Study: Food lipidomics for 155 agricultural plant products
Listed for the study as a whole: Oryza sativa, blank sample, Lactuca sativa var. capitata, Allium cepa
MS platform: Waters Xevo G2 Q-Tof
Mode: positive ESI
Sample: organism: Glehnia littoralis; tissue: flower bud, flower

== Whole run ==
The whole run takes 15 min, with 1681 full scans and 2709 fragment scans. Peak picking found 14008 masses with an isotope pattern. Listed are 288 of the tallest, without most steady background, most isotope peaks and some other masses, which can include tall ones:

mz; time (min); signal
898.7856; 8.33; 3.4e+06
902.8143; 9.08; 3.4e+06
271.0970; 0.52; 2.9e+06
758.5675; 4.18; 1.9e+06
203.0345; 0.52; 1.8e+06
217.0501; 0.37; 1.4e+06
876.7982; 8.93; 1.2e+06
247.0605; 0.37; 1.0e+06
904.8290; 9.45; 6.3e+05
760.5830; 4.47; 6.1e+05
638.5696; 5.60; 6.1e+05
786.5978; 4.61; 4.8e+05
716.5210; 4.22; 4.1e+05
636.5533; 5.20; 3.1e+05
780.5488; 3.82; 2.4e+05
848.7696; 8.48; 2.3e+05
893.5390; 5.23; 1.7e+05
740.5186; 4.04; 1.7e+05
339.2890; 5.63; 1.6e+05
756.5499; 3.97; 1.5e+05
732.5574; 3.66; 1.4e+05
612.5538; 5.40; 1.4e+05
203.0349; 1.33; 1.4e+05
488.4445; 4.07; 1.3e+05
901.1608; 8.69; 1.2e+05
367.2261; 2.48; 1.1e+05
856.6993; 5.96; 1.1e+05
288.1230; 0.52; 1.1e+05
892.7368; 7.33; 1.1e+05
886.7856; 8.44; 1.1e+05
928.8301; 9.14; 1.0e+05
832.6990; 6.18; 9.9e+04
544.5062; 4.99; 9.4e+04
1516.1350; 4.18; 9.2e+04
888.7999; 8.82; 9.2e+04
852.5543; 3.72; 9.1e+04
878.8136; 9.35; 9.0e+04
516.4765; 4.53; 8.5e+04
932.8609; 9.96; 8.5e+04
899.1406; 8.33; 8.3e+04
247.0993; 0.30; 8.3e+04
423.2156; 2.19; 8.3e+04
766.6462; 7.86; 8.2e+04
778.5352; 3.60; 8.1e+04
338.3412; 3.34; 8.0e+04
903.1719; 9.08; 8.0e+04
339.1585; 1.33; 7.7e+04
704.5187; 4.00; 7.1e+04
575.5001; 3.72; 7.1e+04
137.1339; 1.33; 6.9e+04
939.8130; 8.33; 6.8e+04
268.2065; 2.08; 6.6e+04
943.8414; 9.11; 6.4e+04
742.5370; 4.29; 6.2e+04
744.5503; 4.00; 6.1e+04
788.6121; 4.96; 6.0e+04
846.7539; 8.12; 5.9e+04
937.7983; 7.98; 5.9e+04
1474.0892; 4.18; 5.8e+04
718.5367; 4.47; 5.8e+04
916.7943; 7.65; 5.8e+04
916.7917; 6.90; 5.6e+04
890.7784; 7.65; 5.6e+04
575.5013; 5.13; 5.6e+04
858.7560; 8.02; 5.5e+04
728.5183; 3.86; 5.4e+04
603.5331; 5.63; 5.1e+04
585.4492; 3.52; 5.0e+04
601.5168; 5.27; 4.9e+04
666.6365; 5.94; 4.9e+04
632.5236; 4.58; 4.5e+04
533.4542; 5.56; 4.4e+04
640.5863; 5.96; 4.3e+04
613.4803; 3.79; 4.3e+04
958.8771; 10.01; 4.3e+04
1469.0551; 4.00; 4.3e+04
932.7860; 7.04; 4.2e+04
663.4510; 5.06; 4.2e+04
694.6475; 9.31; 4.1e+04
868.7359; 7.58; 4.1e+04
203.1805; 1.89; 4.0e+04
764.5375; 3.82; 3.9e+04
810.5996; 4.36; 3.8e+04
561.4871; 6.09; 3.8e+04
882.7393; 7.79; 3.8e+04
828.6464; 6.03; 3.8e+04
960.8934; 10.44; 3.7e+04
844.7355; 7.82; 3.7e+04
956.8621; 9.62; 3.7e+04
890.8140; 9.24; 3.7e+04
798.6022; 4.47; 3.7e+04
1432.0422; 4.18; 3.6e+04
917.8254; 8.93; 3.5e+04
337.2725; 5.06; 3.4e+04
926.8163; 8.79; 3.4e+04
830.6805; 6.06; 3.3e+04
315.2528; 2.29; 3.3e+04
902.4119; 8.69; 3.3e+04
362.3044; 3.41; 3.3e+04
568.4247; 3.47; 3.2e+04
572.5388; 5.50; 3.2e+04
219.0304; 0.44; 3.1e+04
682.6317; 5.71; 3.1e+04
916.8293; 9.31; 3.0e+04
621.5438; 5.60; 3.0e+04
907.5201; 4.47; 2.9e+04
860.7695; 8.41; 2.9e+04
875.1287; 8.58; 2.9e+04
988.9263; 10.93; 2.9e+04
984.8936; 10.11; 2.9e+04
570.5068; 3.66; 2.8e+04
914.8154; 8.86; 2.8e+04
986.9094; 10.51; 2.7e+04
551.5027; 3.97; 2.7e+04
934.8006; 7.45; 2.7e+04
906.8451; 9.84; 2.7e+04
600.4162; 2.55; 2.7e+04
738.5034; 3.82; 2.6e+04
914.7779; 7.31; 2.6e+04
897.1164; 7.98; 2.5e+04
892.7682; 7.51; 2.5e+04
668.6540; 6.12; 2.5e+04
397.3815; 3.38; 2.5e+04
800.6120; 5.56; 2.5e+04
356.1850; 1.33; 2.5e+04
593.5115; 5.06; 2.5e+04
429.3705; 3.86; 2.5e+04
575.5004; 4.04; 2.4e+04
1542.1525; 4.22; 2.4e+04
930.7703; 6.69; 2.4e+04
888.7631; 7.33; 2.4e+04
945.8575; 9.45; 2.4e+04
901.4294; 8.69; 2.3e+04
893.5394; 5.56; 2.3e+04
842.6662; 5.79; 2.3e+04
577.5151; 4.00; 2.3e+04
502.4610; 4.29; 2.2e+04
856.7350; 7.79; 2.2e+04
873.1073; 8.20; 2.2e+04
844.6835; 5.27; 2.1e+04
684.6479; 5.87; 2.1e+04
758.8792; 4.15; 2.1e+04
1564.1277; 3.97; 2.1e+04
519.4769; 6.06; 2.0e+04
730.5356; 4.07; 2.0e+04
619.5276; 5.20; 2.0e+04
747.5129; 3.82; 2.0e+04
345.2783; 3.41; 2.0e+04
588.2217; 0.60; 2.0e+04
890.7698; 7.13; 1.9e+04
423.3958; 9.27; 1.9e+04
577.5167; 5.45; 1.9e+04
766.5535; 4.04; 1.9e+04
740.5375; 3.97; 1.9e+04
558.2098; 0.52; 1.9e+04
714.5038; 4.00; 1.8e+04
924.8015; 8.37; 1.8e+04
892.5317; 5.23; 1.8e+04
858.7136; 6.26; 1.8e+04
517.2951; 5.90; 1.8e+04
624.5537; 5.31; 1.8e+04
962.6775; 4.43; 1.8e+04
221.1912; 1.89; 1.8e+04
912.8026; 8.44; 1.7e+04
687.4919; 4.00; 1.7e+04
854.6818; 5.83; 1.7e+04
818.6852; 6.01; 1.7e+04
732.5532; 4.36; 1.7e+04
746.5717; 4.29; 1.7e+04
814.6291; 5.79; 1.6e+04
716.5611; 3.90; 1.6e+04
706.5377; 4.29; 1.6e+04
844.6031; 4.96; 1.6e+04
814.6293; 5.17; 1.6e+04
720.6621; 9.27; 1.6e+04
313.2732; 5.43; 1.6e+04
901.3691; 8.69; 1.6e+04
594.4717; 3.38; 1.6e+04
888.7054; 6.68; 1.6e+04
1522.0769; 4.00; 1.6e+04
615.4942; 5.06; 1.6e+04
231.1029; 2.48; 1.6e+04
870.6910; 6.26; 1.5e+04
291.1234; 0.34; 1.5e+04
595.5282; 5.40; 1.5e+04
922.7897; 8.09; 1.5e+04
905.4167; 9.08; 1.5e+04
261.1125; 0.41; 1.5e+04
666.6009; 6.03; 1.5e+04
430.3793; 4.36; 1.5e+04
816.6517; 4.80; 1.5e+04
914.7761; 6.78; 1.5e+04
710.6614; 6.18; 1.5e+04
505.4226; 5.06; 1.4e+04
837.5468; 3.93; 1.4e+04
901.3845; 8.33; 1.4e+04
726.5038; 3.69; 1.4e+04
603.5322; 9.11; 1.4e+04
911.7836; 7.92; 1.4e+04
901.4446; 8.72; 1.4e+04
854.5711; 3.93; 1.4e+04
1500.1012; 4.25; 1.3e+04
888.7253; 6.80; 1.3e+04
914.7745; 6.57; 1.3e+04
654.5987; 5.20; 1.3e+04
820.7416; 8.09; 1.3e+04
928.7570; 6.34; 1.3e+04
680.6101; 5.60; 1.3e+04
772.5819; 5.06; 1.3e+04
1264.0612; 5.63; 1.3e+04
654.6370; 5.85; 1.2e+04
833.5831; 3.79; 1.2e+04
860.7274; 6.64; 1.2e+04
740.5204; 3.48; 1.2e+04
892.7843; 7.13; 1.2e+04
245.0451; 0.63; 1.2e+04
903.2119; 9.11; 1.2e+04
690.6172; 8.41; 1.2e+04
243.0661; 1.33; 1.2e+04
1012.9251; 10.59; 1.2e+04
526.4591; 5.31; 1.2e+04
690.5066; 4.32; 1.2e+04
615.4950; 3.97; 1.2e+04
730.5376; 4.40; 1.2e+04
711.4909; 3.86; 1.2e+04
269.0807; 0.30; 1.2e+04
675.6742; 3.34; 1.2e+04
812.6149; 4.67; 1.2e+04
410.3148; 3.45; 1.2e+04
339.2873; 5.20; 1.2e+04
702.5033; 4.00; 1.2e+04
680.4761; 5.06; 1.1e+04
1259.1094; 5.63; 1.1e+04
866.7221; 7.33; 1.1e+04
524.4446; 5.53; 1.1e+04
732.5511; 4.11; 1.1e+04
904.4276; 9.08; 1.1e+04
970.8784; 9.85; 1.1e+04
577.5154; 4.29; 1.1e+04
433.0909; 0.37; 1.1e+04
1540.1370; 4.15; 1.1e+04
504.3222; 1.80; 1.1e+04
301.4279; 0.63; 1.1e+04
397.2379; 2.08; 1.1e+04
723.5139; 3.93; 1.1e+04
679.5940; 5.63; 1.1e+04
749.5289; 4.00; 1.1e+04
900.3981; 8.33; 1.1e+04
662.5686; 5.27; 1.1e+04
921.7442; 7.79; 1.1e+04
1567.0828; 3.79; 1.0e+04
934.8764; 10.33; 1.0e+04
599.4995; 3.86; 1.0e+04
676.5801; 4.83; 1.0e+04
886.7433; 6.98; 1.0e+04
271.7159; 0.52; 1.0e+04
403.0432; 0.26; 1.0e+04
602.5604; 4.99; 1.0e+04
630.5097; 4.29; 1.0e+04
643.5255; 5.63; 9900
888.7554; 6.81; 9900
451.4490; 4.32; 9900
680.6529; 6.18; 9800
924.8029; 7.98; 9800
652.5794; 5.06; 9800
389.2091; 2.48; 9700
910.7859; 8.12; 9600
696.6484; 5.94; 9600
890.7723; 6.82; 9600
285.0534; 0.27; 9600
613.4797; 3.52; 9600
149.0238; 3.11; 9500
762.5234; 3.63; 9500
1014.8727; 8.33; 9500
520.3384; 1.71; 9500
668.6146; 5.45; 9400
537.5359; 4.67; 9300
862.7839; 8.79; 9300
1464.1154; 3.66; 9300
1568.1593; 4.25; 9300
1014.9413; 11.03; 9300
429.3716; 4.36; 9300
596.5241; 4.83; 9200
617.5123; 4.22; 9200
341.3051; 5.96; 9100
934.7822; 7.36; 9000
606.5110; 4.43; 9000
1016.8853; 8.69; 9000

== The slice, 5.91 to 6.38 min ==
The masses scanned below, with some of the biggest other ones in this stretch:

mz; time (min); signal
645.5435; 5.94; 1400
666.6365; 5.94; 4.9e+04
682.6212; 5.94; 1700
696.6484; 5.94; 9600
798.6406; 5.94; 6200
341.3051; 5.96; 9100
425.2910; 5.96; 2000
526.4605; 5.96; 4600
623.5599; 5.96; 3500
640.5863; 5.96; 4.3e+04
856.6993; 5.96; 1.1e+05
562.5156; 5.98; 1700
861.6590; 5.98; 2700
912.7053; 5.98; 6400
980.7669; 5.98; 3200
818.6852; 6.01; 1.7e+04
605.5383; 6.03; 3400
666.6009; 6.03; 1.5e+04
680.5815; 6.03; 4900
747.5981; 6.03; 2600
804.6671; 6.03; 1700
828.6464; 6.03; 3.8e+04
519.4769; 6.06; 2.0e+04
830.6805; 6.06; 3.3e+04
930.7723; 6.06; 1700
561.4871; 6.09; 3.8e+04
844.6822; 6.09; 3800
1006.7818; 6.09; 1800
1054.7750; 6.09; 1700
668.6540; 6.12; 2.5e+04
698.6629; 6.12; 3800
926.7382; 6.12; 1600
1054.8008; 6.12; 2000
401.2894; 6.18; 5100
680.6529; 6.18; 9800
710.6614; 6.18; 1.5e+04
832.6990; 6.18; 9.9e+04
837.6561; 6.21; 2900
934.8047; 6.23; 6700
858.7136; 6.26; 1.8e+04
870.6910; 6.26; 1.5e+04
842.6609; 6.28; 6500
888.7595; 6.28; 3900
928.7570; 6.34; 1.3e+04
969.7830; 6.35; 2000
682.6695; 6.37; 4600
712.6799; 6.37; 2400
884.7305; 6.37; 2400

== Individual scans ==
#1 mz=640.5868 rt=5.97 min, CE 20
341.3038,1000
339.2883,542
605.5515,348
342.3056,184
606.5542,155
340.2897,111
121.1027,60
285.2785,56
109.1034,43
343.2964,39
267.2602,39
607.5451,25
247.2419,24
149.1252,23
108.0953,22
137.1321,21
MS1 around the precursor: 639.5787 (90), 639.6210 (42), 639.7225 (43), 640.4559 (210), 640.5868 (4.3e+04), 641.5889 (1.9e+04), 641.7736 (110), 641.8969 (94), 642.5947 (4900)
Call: Lipid: DG 18:0_18:1 (C39H74O5, [M+NH4]+). Chain lengths come from the fragments; sn-positions and double-bond positions are open.
Assigned peaks:
- 121.1027 C9H13+
- 285.2785 C18H37O2+
- 339.2883 C21H39O3+
- 341.3038 C21H41O3+
- 605.5515 C39H73O4+

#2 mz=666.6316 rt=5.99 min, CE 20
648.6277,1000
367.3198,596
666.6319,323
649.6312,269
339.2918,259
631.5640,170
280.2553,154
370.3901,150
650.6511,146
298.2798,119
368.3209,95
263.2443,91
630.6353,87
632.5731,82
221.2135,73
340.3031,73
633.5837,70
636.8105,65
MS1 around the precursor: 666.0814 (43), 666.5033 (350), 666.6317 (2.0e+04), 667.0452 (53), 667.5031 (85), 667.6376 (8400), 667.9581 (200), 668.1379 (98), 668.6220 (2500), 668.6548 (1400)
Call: Ion C42H84NO4+, likely [M+H]+ of C42H83NO4; structure open. A better scan would help confirm this.
Assigned peaks:
- 339.2918 C21H39O3+
- 340.3031 C24H38N+
- 367.3198 C23H43O3+
- 648.6277 C42H82NO3+

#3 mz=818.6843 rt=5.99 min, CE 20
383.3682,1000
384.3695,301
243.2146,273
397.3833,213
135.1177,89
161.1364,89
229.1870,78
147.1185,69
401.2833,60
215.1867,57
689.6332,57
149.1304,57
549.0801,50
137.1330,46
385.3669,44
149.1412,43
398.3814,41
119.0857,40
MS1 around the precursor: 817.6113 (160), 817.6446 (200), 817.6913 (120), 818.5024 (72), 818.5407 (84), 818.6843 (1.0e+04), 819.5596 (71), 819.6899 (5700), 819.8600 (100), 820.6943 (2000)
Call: [M+NH4]+ of C50H88O7; probably CCCCCCCCCCCCCCCC(=O)OCC1OC(OC2CCC3(C)C(=CCC4C3CCC3(C)C(C(C)CCC(C)C(C)C)CCC43)C2)C(O)C(O)C1O or a near isomer.
Assigned peaks:
- 135.1177 C10H15+
- 137.1330 C10H17+
- 147.1185 C11H15+
- 383.3682 C28H47+
- 385.3669 C24H49O3+
- 397.3833 C29H49+
- 398.3814 C28H48N+
- 401.2833 C29H37O+
Candidates for C50H88O7 [M+NH4]+, with the chance of each:
- CCCCCCCCCCCCCCCC(=O)OCC1OC(OC2CCC3(C)C(=CCC4C3CCC3(C)C(C(C)CCC(C)C(C)C)CCC43)C2)C(O)C(O)C1O (0.45)
- CCCCCCCCCCCCCCCCC(=O)OCC1OC(OC2CCC3(C)C(=CCC4C3CCC3(C)C(C(C)CCCC(C)C)CCC43)C2)C(O)C(O)C1O (0.05)
- something else (0.50)

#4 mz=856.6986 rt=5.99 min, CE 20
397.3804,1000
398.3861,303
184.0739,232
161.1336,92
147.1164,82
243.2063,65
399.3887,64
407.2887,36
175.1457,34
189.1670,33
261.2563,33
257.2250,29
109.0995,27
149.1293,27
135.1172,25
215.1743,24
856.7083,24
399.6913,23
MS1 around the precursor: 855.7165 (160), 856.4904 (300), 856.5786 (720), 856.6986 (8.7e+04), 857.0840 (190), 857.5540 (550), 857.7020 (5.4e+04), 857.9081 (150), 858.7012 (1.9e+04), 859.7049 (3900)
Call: Ion formula C53H94NO7+; adduct and structure open. A better scan would help confirm this.

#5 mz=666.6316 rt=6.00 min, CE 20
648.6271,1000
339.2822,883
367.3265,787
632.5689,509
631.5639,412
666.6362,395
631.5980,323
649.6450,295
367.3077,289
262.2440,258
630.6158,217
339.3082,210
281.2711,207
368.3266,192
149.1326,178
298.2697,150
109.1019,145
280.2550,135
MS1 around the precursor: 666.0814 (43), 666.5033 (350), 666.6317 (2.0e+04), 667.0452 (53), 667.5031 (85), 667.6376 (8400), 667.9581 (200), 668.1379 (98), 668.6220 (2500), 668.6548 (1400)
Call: Ion formula C42H84NO4+; adduct and structure open. A better scan would help confirm this.

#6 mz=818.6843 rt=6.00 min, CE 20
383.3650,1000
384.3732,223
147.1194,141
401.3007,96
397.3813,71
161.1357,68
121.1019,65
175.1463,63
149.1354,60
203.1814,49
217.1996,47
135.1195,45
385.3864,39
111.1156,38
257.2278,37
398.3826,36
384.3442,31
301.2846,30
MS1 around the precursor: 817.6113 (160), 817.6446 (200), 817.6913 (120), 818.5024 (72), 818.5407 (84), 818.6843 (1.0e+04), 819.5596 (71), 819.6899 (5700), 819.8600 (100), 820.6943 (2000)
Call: Ion formula C50H92NO7+; adduct and structure open. A better scan would help confirm this.

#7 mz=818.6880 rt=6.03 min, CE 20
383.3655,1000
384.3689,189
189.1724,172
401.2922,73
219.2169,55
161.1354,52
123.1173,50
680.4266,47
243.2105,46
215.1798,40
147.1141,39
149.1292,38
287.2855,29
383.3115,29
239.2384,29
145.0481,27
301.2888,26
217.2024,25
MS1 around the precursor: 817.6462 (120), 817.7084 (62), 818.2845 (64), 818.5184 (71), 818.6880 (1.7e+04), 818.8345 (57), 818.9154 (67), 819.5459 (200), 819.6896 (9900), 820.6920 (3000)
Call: Ion C50H92NO7+, likely [M+NH4]+ of C50H88O7; structure open.

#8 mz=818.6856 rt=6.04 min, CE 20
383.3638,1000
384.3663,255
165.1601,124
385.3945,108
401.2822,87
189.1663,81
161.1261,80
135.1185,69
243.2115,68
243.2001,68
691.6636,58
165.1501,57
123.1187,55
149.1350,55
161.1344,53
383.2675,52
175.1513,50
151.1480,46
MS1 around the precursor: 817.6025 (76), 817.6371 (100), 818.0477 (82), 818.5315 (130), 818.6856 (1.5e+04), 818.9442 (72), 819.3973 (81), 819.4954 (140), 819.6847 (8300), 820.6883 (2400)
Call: Ion formula C50H92NO7+; adduct and structure open.

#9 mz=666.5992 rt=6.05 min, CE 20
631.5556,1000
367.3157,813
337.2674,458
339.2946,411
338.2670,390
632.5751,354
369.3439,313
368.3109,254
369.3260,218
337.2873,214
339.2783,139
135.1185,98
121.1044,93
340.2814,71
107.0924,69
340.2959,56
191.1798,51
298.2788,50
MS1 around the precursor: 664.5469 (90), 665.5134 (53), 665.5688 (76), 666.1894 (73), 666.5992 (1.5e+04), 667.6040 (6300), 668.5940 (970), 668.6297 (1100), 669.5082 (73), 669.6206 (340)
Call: Tentative composition C41H80NO5+.

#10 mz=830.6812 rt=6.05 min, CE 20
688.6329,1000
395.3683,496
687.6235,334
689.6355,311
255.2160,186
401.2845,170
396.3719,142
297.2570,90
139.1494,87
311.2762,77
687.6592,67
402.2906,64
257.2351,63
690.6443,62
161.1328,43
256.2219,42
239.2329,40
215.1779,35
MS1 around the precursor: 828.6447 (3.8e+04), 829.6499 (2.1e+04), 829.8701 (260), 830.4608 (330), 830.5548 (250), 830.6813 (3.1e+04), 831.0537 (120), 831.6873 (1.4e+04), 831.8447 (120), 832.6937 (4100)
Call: Tentative composition C51H92NO7+. A better scan would help confirm this.
Assigned peaks:
- 139.1494 C10H19+
- 161.1328 C12H17+
- 297.2570 C22H33+
- 311.2762 C23H35+
- 395.3683 C29H47+
- 401.2845 C29H37O+
- 687.6235 C41H83O7+
- 687.6592 C42H87O6+
- 688.6329 C44H82NO4+
- 690.6443 C44H84NO4+

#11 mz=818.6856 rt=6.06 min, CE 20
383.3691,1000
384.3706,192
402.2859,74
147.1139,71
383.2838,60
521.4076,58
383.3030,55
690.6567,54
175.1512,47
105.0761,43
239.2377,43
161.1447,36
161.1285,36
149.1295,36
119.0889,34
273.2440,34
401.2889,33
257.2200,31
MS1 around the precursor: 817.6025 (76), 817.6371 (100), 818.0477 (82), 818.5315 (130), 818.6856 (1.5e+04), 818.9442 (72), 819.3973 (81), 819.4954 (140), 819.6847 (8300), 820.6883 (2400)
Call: [M+NH4]+ of C50H88O7; probably CCCCCCCCCCCCCCCC(=O)OCC1OC(OC2CCC3(C)C(=CCC4C3CCC3(C)C(C(C)CCC(C)C(C)C)CCC43)C2)C(O)C(O)C1O or a near isomer.
Assigned peaks:
- 239.2377 C16H31O+
- 383.3691 C28H47+
- 402.2859 C21H40NO6+
- 690.6567 C48H84NO+
Candidates for C50H88O7 [M+NH4]+, with the chance of each:
- CCCCCCCCCCCCCCCC(=O)OCC1OC(OC2CCC3(C)C(=CCC4C3CCC3(C)C(C(C)CCC(C)C(C)C)CCC43)C2)C(O)C(O)C1O (0.36)
- something else (0.64)

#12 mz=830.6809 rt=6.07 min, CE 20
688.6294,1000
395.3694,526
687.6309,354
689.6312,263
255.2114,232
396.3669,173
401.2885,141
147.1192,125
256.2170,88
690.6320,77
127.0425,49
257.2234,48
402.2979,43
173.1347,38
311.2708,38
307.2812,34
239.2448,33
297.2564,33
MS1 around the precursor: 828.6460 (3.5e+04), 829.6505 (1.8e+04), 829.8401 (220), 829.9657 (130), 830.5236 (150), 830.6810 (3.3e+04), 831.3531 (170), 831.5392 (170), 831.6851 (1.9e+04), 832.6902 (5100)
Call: Tentative composition C51H92NO7+. Class: Steroids and steroid derivatives. A better scan would help confirm this.
Assigned peaks:
- 255.2114 C19H27+
- 395.3694 C29H47+
- 396.3669 C28H46N+
- 687.6309 C45H83O4+
- 688.6294 C44H82NO4+

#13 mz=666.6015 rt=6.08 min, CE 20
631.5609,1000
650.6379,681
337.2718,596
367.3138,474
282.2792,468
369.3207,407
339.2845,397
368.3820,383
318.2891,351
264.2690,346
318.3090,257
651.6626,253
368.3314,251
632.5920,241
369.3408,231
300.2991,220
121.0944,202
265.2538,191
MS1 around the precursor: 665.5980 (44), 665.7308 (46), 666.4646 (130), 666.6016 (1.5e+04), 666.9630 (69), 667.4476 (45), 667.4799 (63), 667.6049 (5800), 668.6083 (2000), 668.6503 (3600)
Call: Tentative composition C41H80NO5+.

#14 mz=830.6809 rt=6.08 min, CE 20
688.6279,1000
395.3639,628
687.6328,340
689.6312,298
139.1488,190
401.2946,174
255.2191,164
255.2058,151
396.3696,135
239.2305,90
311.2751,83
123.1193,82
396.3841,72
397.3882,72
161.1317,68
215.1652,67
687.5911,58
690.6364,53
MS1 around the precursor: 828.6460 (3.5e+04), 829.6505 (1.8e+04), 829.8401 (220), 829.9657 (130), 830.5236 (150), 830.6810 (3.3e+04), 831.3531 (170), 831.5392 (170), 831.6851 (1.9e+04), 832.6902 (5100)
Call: Tentative composition C51H92NO7+. A better scan would help confirm this.
Assigned peaks:
- 139.1488 C10H19+
- 215.1652 C12H23O3+
- 311.2751 C23H35+
- 396.3841 C25H50NO2+
- 397.3882 C29H49+
- 687.5911 C44H79O5+
- 687.6328 C45H83O4+
- 688.6279 C44H82NO4+

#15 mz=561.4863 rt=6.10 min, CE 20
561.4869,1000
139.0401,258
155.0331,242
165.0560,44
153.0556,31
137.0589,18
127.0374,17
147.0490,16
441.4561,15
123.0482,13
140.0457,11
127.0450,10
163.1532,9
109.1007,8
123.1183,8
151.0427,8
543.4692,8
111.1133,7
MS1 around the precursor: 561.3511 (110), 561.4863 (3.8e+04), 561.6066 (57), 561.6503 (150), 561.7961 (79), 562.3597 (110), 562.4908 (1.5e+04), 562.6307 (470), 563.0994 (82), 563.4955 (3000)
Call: Tentative composition C36H65O4+. A better scan would help confirm this.
Assigned peaks:
- 139.0401 C7H7O3+
- 153.0556 C8H9O3+
- 165.0560 C9H9O3+
- 561.4869 precursor

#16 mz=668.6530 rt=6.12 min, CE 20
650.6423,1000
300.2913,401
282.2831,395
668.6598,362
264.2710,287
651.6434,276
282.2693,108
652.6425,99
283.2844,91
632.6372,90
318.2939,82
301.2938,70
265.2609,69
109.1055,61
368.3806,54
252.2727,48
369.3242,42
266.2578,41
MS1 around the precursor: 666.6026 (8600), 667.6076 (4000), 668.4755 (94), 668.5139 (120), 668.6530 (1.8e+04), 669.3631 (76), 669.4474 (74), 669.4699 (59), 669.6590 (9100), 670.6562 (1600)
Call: Tentatively the lipid Cer 42:0;O3 (C42H85NO4, [M+H]+).
Assigned peaks:
- 264.2710 C18H34N+
- 282.2831 C18H36NO+
- 300.2913 C18H38NO2+
- 632.6372 C42H82NO2+
- 650.6423 C42H84NO3+
- 668.6598 precursor

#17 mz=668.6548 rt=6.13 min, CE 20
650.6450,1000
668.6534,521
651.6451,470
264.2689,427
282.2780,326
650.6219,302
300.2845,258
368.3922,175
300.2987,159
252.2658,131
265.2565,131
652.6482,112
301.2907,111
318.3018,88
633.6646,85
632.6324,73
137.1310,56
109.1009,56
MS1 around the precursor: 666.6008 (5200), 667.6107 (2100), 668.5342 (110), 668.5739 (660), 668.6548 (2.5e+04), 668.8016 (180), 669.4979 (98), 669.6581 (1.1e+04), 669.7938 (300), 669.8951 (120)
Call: Ion C42H86NO4+, likely [M+H]+ of C42H85NO4; structure open. A better scan would help confirm this.
Assigned peaks:
- 109.1009 C8H13+
- 264.2689 C18H34N+
- 282.2780 C18H36NO+
- 318.3018 C18H40NO3+
- 368.3922 C24H50NO+
- 632.6324 C42H82NO2+
- 650.6450 C42H84NO3+
- 668.6534 precursor

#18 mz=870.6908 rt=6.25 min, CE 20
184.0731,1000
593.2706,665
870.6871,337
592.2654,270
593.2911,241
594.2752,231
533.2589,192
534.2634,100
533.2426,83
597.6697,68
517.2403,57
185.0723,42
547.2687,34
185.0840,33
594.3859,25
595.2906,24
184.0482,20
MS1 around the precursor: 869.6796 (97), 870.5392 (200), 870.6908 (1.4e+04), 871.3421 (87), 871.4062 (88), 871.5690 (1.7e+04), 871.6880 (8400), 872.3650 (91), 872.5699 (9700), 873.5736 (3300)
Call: PC 42:2, C50H96NO8P, [M+H]+; phosphatidylcholine by its class-specific fragments.
Assigned peaks:
- 184.0731 C5H15NO4P+

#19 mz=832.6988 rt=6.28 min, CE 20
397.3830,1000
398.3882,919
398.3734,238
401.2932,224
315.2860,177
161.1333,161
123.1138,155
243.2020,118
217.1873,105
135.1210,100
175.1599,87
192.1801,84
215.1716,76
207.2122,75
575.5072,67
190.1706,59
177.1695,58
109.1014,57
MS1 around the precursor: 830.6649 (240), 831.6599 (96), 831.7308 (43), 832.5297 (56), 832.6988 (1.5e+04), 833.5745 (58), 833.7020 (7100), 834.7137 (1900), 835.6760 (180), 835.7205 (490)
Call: [M+NH4]+ of C51H90O7; probably Sitoindoside I, CCCCCCCCCCCCCCCC(=O)OCC1OC(OC2CCC3(C)C(=CCC4C3CCC3(C)C(C(C)CCC(CC)C(C)C)CCC43)C2)C(O)C(O)C1O or a near isomer.

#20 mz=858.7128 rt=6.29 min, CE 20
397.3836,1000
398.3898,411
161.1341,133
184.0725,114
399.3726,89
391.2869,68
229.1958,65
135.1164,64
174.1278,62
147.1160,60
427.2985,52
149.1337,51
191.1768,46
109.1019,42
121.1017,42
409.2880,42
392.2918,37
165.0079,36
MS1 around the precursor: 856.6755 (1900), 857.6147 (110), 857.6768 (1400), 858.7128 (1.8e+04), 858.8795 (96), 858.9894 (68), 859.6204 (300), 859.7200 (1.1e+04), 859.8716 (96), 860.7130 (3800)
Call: [M+NH4]+ of C53H92O7; probably Sitoindoside II, CCCCCCCCC=CCCCCCCCC(=O)OCC1OC(OC2CCC3(C)C(=CCC4C3CCC3(C)C(C(C)CCC(CC)C(C)C)CCC43)C2)C(O)C(O)C1O or a near isomer.
Assigned peaks:
- 109.1019 C8H13+
- 121.1017 C9H13+
- 135.1164 C10H15+
- 149.1337 C11H17+
- 161.1341 C12H17+
- 174.1278 C12H16N+
- 229.1958 C17H25+
- 391.2869 C24H39O4+
- 397.3836 C29H49+
- 409.2880 C31H37+
- 427.2985 C31H39O+
Candidates for C53H92O7 [M+NH4]+, with the chance of each:
- Sitoindoside II, CCCCCCCCC=CCCCCCCCC(=O)OCC1OC(OC2CCC3(C)C(=CCC4C3CCC3(C)C(C(C)CCC(CC)C(C)C)CCC43)C2)C(O)C(O)C1O (0.14)
- CCCCCCCCCC=CCCCCCCCC(=O)OCC1OC(OC2CCC3(C)C(=CCC4C3CCC3(C)C(C(C)CCC(C)C(C)C)CCC43)C2)C(O)C(O)C1O (0.07)
- something else (0.79)

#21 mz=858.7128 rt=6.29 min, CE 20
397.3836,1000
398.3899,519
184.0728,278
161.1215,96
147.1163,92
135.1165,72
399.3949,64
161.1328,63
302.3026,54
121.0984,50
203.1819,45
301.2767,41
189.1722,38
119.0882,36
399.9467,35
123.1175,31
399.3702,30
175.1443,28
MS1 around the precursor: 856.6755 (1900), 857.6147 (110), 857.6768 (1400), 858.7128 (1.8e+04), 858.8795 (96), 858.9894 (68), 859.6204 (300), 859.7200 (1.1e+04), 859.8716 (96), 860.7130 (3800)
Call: Ion C53H96NO7+, likely [M+NH4]+ of C53H92O7; structure open.
Assigned peaks:
- 135.1165 C10H15+
- 147.1163 C11H15+
- 161.1328 C12H17+
- 203.1819 C15H23+
- 301.2767 C18H37O3+
- 397.3836 C29H49+
Candidates for C53H92O7 [M+NH4]+, with the chance of each:
- CCCCCCCCCC=CCCCCCCC(=O)OCC1OC(OC2CCC3(C)C(=CCC4C3CCC3(C)C(C(C)CCC(CC)C(C)C)CCC43)C2)C(O)C(O)C1O (in silico) (0.11)
- CCCCCCCCCC=CCCCCCCCC(=O)OCC1OC(OC2CCC3(C)C(=CCC4C3CCC3(C)C(C(C)CCC(C)C(C)C)CCC43)C2)C(O)C(O)C1O (0.04)
- something else (0.85)

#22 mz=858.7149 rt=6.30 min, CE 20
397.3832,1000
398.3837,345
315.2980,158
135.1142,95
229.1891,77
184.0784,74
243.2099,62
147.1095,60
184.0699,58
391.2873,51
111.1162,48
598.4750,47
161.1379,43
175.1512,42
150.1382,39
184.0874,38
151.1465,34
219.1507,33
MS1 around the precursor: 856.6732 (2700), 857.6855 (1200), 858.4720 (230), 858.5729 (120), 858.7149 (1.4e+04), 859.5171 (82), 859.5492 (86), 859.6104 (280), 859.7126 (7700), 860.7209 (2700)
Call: Tentative composition C53H96NO7+.
Assigned peaks:
- 111.1162 C8H15+
- 184.0784 C12H10NO+
- 243.2099 C18H27+
- 391.2873 C24H39O4+
- 397.3832 C29H49+
- 598.4750 C34H64NO7+

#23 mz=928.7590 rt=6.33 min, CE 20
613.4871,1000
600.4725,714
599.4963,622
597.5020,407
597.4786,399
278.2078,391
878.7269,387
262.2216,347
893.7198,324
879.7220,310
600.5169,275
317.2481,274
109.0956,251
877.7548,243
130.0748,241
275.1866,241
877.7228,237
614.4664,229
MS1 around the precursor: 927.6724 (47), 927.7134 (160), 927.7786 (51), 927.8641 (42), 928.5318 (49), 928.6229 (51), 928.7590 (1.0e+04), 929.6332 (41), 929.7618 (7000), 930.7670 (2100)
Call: Tentatively the lipid HexCer 51:5;O3 (C57H103NO9, [M+H-H2O]+).
Assigned peaks:
- 275.1866 C14H27O5+
- 317.2481 C21H33O2+
- 597.4786 C35H65O7+
- 599.4963 C35H67O7+
- 613.4871 C39H65O5+
- 614.4664 C34H64NO8+
- 878.7269 C56H96NO6+
- 893.7198 C57H97O7+

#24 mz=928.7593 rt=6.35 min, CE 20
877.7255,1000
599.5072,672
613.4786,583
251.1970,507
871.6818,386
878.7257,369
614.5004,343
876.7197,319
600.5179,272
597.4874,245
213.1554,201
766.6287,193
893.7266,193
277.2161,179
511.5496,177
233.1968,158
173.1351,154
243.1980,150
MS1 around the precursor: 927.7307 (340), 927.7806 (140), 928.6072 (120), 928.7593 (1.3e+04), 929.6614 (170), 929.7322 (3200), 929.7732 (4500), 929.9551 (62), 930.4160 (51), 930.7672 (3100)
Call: Tentative composition C57H102NO8+. This spectrum alone may not be enough to confirm it.
Assigned peaks:
- 243.1980 C14H27O3+
- 277.2161 C18H29O2+
- 511.5496 C34H71O2+
- 597.4874 C39H65O4+
- 599.5072 C39H67O4+
- 600.5179 C35H70NO6+
- 614.5004 C35H68NO7+
- 766.6287 C45H84NO8+
- 876.7197 C56H94NO6+
- 878.7257 C56H96NO6+
- 893.7266 C57H97O7+

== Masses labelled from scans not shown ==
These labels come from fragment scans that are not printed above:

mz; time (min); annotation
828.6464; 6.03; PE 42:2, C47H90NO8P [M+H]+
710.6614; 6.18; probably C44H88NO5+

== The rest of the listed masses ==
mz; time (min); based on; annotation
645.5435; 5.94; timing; probably [M+Na]+ of the molecule that gives 640.5863 (DG 18:0_18:1)
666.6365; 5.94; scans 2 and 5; probably C42H83NO4 [M+H]+
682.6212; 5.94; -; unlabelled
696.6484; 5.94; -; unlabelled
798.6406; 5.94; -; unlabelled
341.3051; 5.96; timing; probably an in-source fragment of the molecule that gives 640.5863 (DG 18:0_18:1)
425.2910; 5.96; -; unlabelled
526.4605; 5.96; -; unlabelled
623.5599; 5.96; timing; probably [M+H]+ of the molecule that gives 640.5863 (DG 18:0_18:1)
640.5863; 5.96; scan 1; DG 18:0_18:1, C39H74O5 [M+NH4]+
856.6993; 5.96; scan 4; probably C53H94NO7+
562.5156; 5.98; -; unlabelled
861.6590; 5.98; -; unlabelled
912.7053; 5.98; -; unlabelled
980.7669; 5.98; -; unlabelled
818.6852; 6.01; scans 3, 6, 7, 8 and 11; likely CCCCCCCCCCCCCCCC(=O)OCC1OC(OC2CCC3(C)C(=CCC4C3CCC3(C)C(C(C)CCC(C)C(C)C)CCC43)C2)C(O)C(O)C1O or an isomer, C50H88O7 [M+NH4]+
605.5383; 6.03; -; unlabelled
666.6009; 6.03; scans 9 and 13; tentatively C41H80NO5+
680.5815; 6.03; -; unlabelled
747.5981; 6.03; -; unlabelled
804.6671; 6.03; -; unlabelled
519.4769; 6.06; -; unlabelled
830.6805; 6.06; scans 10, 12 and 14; tentatively C51H92NO7+
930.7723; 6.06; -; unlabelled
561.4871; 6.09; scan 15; tentatively C36H65O4+
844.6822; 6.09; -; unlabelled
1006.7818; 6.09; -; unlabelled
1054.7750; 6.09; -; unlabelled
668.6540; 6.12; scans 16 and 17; tentatively Cer 42:0;O3, C42H85NO4 [M+H]+
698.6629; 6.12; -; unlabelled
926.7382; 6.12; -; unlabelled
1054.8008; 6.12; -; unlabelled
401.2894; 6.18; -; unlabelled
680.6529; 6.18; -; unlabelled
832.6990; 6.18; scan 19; likely Sitoindoside I or an isomer, C51H90O7 [M+NH4]+
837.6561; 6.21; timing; probably [M+Na]+ of the molecule that gives 832.6990 (likely Sitoindoside I or an isomer)
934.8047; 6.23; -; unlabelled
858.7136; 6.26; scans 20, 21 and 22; likely Sitoindoside II or an isomer, C53H92O7 [M+NH4]+
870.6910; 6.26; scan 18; PC 42:2, C50H96NO8P [M+H]+
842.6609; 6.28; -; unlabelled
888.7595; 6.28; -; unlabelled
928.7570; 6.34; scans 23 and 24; tentatively HexCer 51:5;O3, C57H103NO9 [M+H-H2O]+
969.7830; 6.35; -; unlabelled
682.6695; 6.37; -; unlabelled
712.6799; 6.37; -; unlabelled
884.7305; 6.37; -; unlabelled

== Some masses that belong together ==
- At 5.96 min, 4 masses probably come from one molecule, DG 18:0_18:1 (C39H74O5): 640.5863 [M+NH4]+, 623.5599 [M+H]+, 645.5435 [M+Na]+ and 341.3051 fragment.
- At 6.18 min, 2 masses probably come from one molecule, likely Sitoindoside I or an isomer (C51H90O7): 832.6990 [M+NH4]+ and 837.6561 [M+Na]+.